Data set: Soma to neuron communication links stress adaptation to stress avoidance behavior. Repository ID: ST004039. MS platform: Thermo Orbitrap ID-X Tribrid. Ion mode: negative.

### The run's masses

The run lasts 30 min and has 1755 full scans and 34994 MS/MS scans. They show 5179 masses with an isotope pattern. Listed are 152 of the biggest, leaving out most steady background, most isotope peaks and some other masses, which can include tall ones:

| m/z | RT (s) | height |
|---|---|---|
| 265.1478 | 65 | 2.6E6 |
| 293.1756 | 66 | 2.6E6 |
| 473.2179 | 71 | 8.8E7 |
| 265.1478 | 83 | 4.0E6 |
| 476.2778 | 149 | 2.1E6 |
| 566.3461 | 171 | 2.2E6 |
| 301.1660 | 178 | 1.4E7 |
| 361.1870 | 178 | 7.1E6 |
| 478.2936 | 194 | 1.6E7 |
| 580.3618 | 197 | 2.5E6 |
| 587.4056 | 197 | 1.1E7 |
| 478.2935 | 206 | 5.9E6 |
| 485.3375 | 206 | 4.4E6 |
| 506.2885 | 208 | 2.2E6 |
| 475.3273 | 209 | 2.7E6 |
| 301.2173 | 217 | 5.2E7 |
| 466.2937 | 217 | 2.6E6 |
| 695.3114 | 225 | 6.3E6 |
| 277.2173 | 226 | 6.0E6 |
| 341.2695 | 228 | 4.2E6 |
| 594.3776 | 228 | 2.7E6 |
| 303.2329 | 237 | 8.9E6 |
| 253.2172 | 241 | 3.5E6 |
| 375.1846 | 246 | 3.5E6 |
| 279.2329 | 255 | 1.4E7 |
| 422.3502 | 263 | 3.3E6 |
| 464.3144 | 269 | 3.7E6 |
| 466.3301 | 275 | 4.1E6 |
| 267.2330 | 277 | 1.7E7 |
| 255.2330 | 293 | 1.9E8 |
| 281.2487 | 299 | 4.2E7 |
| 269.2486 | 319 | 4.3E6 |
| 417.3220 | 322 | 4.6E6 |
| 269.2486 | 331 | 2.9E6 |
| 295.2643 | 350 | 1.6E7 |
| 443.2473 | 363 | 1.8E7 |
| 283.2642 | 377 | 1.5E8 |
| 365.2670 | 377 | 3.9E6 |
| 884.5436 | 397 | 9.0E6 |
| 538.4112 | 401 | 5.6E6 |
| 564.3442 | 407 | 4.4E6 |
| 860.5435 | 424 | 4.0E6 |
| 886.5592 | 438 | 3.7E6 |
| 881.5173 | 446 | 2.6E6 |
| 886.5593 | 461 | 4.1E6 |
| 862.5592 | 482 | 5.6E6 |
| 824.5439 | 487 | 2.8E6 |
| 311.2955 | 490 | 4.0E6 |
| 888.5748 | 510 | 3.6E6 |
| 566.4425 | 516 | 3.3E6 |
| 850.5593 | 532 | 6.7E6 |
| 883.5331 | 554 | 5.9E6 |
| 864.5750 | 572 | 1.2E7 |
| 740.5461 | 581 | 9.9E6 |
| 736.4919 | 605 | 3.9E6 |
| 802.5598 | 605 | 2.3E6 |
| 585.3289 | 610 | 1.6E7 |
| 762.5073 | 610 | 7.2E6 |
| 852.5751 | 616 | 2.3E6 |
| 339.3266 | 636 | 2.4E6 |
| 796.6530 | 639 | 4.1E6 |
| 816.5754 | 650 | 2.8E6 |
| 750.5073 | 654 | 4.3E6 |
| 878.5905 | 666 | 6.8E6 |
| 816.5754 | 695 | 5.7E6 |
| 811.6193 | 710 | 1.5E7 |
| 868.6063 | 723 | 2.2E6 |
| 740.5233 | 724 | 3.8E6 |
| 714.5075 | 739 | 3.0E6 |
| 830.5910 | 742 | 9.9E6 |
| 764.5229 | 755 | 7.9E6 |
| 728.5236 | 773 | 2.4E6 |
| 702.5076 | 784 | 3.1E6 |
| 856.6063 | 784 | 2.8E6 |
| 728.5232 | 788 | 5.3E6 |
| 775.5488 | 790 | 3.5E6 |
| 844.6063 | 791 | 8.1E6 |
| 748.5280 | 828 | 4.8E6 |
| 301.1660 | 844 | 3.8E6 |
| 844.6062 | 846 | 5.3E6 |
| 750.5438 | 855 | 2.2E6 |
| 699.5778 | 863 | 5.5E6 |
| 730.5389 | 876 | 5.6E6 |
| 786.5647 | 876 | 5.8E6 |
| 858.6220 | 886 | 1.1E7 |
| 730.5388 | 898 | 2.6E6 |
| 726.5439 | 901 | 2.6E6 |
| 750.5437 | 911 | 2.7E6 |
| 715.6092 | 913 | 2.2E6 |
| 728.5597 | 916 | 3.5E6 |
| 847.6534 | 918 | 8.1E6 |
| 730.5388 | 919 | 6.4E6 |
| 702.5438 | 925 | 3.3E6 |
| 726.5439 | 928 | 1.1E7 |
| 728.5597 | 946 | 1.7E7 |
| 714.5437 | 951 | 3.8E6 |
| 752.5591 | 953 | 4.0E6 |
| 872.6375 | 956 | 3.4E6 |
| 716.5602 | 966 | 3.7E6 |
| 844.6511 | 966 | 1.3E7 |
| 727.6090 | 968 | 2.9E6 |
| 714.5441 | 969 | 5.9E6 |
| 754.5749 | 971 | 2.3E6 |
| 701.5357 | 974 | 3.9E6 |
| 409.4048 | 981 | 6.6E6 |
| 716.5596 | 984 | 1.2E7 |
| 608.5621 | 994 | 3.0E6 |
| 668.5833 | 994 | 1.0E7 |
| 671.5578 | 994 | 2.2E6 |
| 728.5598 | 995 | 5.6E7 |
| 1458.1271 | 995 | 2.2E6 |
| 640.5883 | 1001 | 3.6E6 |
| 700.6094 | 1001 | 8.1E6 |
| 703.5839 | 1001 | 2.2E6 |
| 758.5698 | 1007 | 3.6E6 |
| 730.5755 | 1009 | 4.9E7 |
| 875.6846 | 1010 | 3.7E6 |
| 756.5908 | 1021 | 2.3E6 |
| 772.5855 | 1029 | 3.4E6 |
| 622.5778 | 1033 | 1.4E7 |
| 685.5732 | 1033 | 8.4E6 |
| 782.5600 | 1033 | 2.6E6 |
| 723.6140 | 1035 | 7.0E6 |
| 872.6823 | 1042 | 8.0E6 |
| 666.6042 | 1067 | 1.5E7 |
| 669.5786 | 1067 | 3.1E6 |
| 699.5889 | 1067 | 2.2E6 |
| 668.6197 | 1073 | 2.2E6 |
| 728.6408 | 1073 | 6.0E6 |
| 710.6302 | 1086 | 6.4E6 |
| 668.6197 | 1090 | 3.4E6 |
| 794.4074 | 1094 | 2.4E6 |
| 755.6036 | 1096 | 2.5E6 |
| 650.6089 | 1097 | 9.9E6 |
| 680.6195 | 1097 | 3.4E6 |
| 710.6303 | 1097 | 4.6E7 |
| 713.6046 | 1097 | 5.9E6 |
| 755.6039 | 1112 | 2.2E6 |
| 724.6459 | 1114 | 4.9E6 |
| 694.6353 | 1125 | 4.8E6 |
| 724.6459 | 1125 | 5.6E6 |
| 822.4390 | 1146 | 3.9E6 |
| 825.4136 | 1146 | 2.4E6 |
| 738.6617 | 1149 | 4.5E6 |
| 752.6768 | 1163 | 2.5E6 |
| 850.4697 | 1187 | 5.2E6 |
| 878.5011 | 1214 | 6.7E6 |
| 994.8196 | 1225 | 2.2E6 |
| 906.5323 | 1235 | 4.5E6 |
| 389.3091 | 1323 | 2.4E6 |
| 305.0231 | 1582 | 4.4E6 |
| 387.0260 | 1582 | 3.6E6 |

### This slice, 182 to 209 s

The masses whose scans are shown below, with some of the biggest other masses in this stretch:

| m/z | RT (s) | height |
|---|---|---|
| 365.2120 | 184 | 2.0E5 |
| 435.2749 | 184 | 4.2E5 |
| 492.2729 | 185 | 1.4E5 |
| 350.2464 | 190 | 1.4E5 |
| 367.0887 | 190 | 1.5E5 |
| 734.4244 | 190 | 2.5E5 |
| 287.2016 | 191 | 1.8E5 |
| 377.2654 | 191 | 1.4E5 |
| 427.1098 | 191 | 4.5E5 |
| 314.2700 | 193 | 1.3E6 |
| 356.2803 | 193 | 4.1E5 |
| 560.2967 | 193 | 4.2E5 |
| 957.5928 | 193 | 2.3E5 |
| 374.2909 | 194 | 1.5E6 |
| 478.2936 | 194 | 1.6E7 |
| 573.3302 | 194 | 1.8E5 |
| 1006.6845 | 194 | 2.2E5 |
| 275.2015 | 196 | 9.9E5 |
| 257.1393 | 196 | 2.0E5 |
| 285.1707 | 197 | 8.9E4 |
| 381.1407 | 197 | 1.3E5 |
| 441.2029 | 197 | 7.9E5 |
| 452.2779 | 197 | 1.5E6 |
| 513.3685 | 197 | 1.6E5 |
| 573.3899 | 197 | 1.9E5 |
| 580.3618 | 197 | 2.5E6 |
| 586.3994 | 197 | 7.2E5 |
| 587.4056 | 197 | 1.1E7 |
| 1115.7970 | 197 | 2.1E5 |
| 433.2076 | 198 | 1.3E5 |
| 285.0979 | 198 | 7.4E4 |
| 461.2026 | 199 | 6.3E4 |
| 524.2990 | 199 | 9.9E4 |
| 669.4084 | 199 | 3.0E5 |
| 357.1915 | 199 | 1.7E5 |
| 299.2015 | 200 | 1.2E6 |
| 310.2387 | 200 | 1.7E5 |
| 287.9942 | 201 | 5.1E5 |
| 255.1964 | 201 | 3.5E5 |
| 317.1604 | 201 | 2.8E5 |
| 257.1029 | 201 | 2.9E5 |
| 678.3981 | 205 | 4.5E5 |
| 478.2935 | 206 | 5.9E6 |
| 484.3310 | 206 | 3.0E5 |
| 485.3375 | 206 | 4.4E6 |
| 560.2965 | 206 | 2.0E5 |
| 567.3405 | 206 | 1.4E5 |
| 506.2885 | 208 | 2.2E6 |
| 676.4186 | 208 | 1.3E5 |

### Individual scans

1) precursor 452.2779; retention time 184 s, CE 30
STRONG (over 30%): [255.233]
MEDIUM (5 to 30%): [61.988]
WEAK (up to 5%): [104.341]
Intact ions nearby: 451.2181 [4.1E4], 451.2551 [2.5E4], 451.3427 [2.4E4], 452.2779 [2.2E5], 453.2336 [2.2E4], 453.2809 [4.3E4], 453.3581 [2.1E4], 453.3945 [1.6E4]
Ion C21H43NO7P-, likely [M-H]- of C21H44NO7P; structure open. Likely class: Glycerophospholipids.

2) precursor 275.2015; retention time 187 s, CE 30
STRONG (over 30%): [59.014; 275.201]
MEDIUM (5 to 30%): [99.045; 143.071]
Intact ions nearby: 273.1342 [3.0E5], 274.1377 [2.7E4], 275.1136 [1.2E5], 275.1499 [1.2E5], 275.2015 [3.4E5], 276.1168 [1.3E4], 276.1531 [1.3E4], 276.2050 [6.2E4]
Ion formula C18H27O2-; adduct and structure open. This scan alone may not settle the call.

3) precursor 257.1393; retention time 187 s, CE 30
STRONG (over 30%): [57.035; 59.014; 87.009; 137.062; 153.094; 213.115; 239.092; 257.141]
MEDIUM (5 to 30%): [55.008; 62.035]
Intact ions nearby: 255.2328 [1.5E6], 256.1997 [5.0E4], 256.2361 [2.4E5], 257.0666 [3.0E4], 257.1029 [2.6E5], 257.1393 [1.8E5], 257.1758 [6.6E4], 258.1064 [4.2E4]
Ion formula C13H21O5-; adduct and structure open. This scan alone may not settle the call. The spectrum may be mixed.

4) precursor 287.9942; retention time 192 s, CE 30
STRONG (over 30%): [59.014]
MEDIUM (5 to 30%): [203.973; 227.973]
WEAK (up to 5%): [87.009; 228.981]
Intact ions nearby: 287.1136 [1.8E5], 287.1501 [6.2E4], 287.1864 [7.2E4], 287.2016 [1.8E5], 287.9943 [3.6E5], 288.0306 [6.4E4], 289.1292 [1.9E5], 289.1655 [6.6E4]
Formula candidates: C8H8N3O5P2- 0.82; C6H11NO8PS- 0.08. If right, neutral C8H9N3O5P2, [M-H]-. Under C8H8N3O5P2-: assigned product ions: 227.973 C6H4N3O3P2-, 59.014 C2H3O2-. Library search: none. The spectrum may be mixed.

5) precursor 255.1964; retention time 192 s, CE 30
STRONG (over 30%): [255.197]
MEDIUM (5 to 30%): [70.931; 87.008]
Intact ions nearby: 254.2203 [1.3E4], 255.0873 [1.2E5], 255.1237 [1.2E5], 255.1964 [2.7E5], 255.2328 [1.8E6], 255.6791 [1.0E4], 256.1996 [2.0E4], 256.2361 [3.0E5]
Ion formula C15H27O3-; adduct and structure open. This scan alone may not settle the call. The spectrum may be mixed.

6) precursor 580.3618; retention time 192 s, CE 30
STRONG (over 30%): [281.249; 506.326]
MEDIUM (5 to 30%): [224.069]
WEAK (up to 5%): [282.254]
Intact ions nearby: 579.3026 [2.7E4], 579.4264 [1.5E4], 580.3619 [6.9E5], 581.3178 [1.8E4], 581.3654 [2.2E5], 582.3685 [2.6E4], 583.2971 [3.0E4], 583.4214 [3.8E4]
Assigned ions: 506.326 C25H49NO7P-, 281.249 C18H33O2-, 224.069 C7H15NO5P-. Tentatively the lipid LPC 18:1 (C26H52NO7P, [M+CH3COO]-).

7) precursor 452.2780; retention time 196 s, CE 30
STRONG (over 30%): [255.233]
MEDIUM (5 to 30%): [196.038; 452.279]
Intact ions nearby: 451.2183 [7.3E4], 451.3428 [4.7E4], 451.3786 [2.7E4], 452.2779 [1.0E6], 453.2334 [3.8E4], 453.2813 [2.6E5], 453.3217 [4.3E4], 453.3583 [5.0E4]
Assigned ions: 255.233 C16H31O2-, 196.038 C5H11NO5P-. Level 3: LPE 16:0 | C21H44NO7P | [M-H]-.

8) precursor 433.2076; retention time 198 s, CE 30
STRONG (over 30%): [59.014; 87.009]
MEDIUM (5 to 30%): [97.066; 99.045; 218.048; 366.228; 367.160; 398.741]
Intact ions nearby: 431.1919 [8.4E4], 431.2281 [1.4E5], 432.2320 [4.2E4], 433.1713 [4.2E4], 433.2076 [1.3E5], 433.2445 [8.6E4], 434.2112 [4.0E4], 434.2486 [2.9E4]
Ion formula C20H33O10-; adduct and structure open.

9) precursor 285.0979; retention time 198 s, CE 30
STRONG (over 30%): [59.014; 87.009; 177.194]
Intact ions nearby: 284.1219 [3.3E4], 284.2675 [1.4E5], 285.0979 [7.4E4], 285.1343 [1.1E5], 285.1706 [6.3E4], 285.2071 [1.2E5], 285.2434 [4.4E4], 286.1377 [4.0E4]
Assigned ions: 87.009 C3H3O3-, 59.014 C2H3O2-. Ion formula C13H17O7-; adduct and structure open.

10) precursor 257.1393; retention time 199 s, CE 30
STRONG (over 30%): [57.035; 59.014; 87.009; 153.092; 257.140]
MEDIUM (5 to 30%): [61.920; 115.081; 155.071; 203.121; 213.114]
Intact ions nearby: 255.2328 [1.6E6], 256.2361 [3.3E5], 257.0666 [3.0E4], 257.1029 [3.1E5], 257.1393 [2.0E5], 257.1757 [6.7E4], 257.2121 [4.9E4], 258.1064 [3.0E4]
Fragments: 153.092 C9H13O2-, 87.009 C3H3O3-, 59.014 C2H3O2-, 57.035 C3H5O-. Ion formula C13H21O5-; adduct and structure open.

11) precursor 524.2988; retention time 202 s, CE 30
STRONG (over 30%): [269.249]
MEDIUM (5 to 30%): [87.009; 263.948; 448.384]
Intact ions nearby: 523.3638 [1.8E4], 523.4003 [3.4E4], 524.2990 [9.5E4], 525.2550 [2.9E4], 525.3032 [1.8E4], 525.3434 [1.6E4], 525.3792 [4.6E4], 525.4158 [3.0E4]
Ion formula C24H47NO9P-; adduct and structure open. Likely class: Glycerophospholipids. Another ion of the same compound would help confirm this.

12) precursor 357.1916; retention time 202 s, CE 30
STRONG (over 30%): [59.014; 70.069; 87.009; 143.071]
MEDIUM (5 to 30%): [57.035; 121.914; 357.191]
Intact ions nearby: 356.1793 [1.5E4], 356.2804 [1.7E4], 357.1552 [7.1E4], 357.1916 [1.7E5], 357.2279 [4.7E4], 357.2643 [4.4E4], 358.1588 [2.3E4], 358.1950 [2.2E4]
Fragment formulas: 143.071 C7H11O3-, 87.009 C3H3O3-, 59.014 C2H3O2-, 57.035 C3H5O-. Ion formula C18H29O7-; adduct and structure open.

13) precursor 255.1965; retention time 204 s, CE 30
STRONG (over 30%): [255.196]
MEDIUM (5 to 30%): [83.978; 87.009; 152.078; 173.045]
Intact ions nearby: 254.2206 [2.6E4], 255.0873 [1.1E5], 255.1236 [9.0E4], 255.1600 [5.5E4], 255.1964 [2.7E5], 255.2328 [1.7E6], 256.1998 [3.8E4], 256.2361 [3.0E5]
Best ion formula, uncertain: C15H27O3-. The spectrum may be mixed.

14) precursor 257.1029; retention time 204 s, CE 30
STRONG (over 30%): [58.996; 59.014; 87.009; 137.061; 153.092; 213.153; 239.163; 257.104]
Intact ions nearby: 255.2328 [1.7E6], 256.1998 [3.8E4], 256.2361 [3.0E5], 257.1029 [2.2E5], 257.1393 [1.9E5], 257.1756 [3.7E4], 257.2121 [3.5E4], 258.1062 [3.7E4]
Peaks explained: 153.092 C9H13O2-, 87.009 C3H3O3-, 59.014 C2H3O2-. Best ion formula, uncertain: C12H17O6-. The spectrum may be mixed.

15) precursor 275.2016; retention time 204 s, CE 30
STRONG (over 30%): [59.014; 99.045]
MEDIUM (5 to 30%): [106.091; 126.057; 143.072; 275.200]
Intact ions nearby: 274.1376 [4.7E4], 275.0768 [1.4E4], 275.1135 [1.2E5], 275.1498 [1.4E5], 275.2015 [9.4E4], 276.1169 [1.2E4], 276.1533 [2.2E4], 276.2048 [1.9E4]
Assigned ions: 99.045 C5H7O2-, 59.014 C2H3O2-. Best ion formula, uncertain: C18H27O2-. The spectrum may be mixed.

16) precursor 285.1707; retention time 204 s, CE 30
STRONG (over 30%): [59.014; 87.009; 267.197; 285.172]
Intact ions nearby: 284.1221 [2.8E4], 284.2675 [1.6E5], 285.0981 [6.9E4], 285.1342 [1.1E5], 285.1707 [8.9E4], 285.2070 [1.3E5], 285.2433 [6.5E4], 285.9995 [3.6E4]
Fragment formulas: 87.009 C3H3O3-, 59.014 C2H3O2-. Best ion formula, uncertain: C15H25O5-. The spectrum may be mixed.

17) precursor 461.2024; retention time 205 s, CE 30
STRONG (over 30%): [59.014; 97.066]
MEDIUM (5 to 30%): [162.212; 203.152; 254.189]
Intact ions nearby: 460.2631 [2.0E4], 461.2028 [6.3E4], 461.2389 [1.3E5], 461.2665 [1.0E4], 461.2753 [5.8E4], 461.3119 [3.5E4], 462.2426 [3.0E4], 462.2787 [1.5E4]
Ion formula C21H33O11-; adduct and structure open. This scan alone may not settle the call. The spectrum may be mixed.

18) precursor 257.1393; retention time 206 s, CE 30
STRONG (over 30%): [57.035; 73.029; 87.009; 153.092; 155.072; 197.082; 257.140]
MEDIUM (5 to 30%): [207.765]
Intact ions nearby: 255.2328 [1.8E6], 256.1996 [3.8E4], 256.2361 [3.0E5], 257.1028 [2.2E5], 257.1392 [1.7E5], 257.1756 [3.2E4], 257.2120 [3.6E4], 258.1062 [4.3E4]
Ion formula C13H21O5-; adduct and structure open. This scan alone may not settle the call. The spectrum may be mixed.

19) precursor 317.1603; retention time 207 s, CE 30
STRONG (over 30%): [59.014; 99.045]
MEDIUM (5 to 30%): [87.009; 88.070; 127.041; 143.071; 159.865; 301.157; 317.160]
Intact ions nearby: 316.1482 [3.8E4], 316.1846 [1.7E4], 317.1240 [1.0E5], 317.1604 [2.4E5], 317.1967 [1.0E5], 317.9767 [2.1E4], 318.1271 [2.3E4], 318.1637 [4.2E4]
Fragments: 99.045 C5H7O2-, 59.014 C2H3O2-. Ion formula C15H25O7-; adduct and structure open.

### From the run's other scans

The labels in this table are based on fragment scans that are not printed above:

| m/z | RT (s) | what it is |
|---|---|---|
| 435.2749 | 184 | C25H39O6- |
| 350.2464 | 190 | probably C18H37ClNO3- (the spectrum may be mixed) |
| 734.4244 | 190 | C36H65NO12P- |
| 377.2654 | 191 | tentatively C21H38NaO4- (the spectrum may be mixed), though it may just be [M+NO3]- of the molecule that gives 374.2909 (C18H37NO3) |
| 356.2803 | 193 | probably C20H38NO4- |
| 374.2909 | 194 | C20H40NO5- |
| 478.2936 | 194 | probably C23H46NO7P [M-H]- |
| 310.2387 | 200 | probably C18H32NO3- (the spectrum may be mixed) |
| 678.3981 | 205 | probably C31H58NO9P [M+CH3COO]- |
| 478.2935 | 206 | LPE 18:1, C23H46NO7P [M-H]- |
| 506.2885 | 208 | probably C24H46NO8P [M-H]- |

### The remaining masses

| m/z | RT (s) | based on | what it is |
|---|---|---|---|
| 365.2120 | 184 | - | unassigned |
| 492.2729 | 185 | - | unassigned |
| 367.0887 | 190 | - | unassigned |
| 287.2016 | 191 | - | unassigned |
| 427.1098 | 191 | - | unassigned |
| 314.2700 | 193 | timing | probably [M-H]- of the molecule that gives 374.2909 (C18H37NO3) |
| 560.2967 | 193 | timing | probably [M-H+CH3COONa]- of the molecule that gives 478.2936 (C23H46NO7P) |
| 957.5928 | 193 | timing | probably [2M-H]- of the molecule that gives 478.2936 (C23H46NO7P) |
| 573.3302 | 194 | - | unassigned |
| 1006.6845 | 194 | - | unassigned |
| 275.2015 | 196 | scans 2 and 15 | probably C18H27O2- |
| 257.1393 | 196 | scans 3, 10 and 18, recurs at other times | probably C13H21O5- (the spectrum may be mixed) (perhaps background, or a peak's tail) |
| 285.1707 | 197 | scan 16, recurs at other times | tentatively C15H25O5- (the spectrum may be mixed) (perhaps background, or a peak's tail) |
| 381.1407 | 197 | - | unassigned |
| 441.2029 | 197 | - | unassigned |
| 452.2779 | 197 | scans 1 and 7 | LPE 16:0, C21H44NO7P [M-H]- |
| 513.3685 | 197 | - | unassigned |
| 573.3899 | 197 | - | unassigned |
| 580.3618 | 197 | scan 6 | tentatively LPC 18:1, C26H52NO7P [M+CH3COO]- |
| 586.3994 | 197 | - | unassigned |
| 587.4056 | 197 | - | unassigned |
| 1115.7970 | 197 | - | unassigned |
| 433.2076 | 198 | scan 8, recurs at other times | C20H33O10- (perhaps background, or a peak's tail) |
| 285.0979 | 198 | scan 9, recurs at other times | C13H17O7- (perhaps background, or a peak's tail) |
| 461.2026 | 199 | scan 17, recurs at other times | probably C21H33O11- (the spectrum may be mixed) (perhaps background, or a peak's tail) |
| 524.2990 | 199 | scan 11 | probably C24H47NO9P- |
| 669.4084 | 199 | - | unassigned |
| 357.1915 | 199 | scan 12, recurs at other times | C18H29O7- (perhaps background, or a peak's tail) |
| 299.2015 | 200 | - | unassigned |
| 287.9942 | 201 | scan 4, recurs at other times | unassigned (perhaps background, or a peak's tail) |
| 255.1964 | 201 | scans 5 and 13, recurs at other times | probably C15H27O3- (the spectrum may be mixed) (perhaps background, or a peak's tail) |
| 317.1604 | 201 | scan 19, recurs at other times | C15H25O7- (perhaps background, or a peak's tail) |
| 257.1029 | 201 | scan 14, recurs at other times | tentatively C12H17O6- (the spectrum may be mixed) (perhaps background, or a peak's tail) |
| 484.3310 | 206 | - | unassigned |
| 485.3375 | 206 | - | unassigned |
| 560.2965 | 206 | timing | probably [M-H+CH3COONa]- of the molecule that gives 478.2935 (LPE 18:1) |
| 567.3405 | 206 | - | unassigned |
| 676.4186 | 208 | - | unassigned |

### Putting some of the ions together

- At 194 s, 3 masses probably come from one molecule, C23H46NO7P: 478.2936 [M-H]-, 560.2967 [M-H+CH3COONa]- and 957.5928 [2M-H]-.
- At 194 s, 2 masses probably come from one molecule, C18H37NO3: 374.2909 [M+CH3COO]- and 314.2700 [M-H]-.
- At 206 s, 2 masses probably come from one molecule, LPE 18:1 (C23H46NO7P): 478.2935 [M-H]- and 560.2965 [M-H+CH3COONa]-.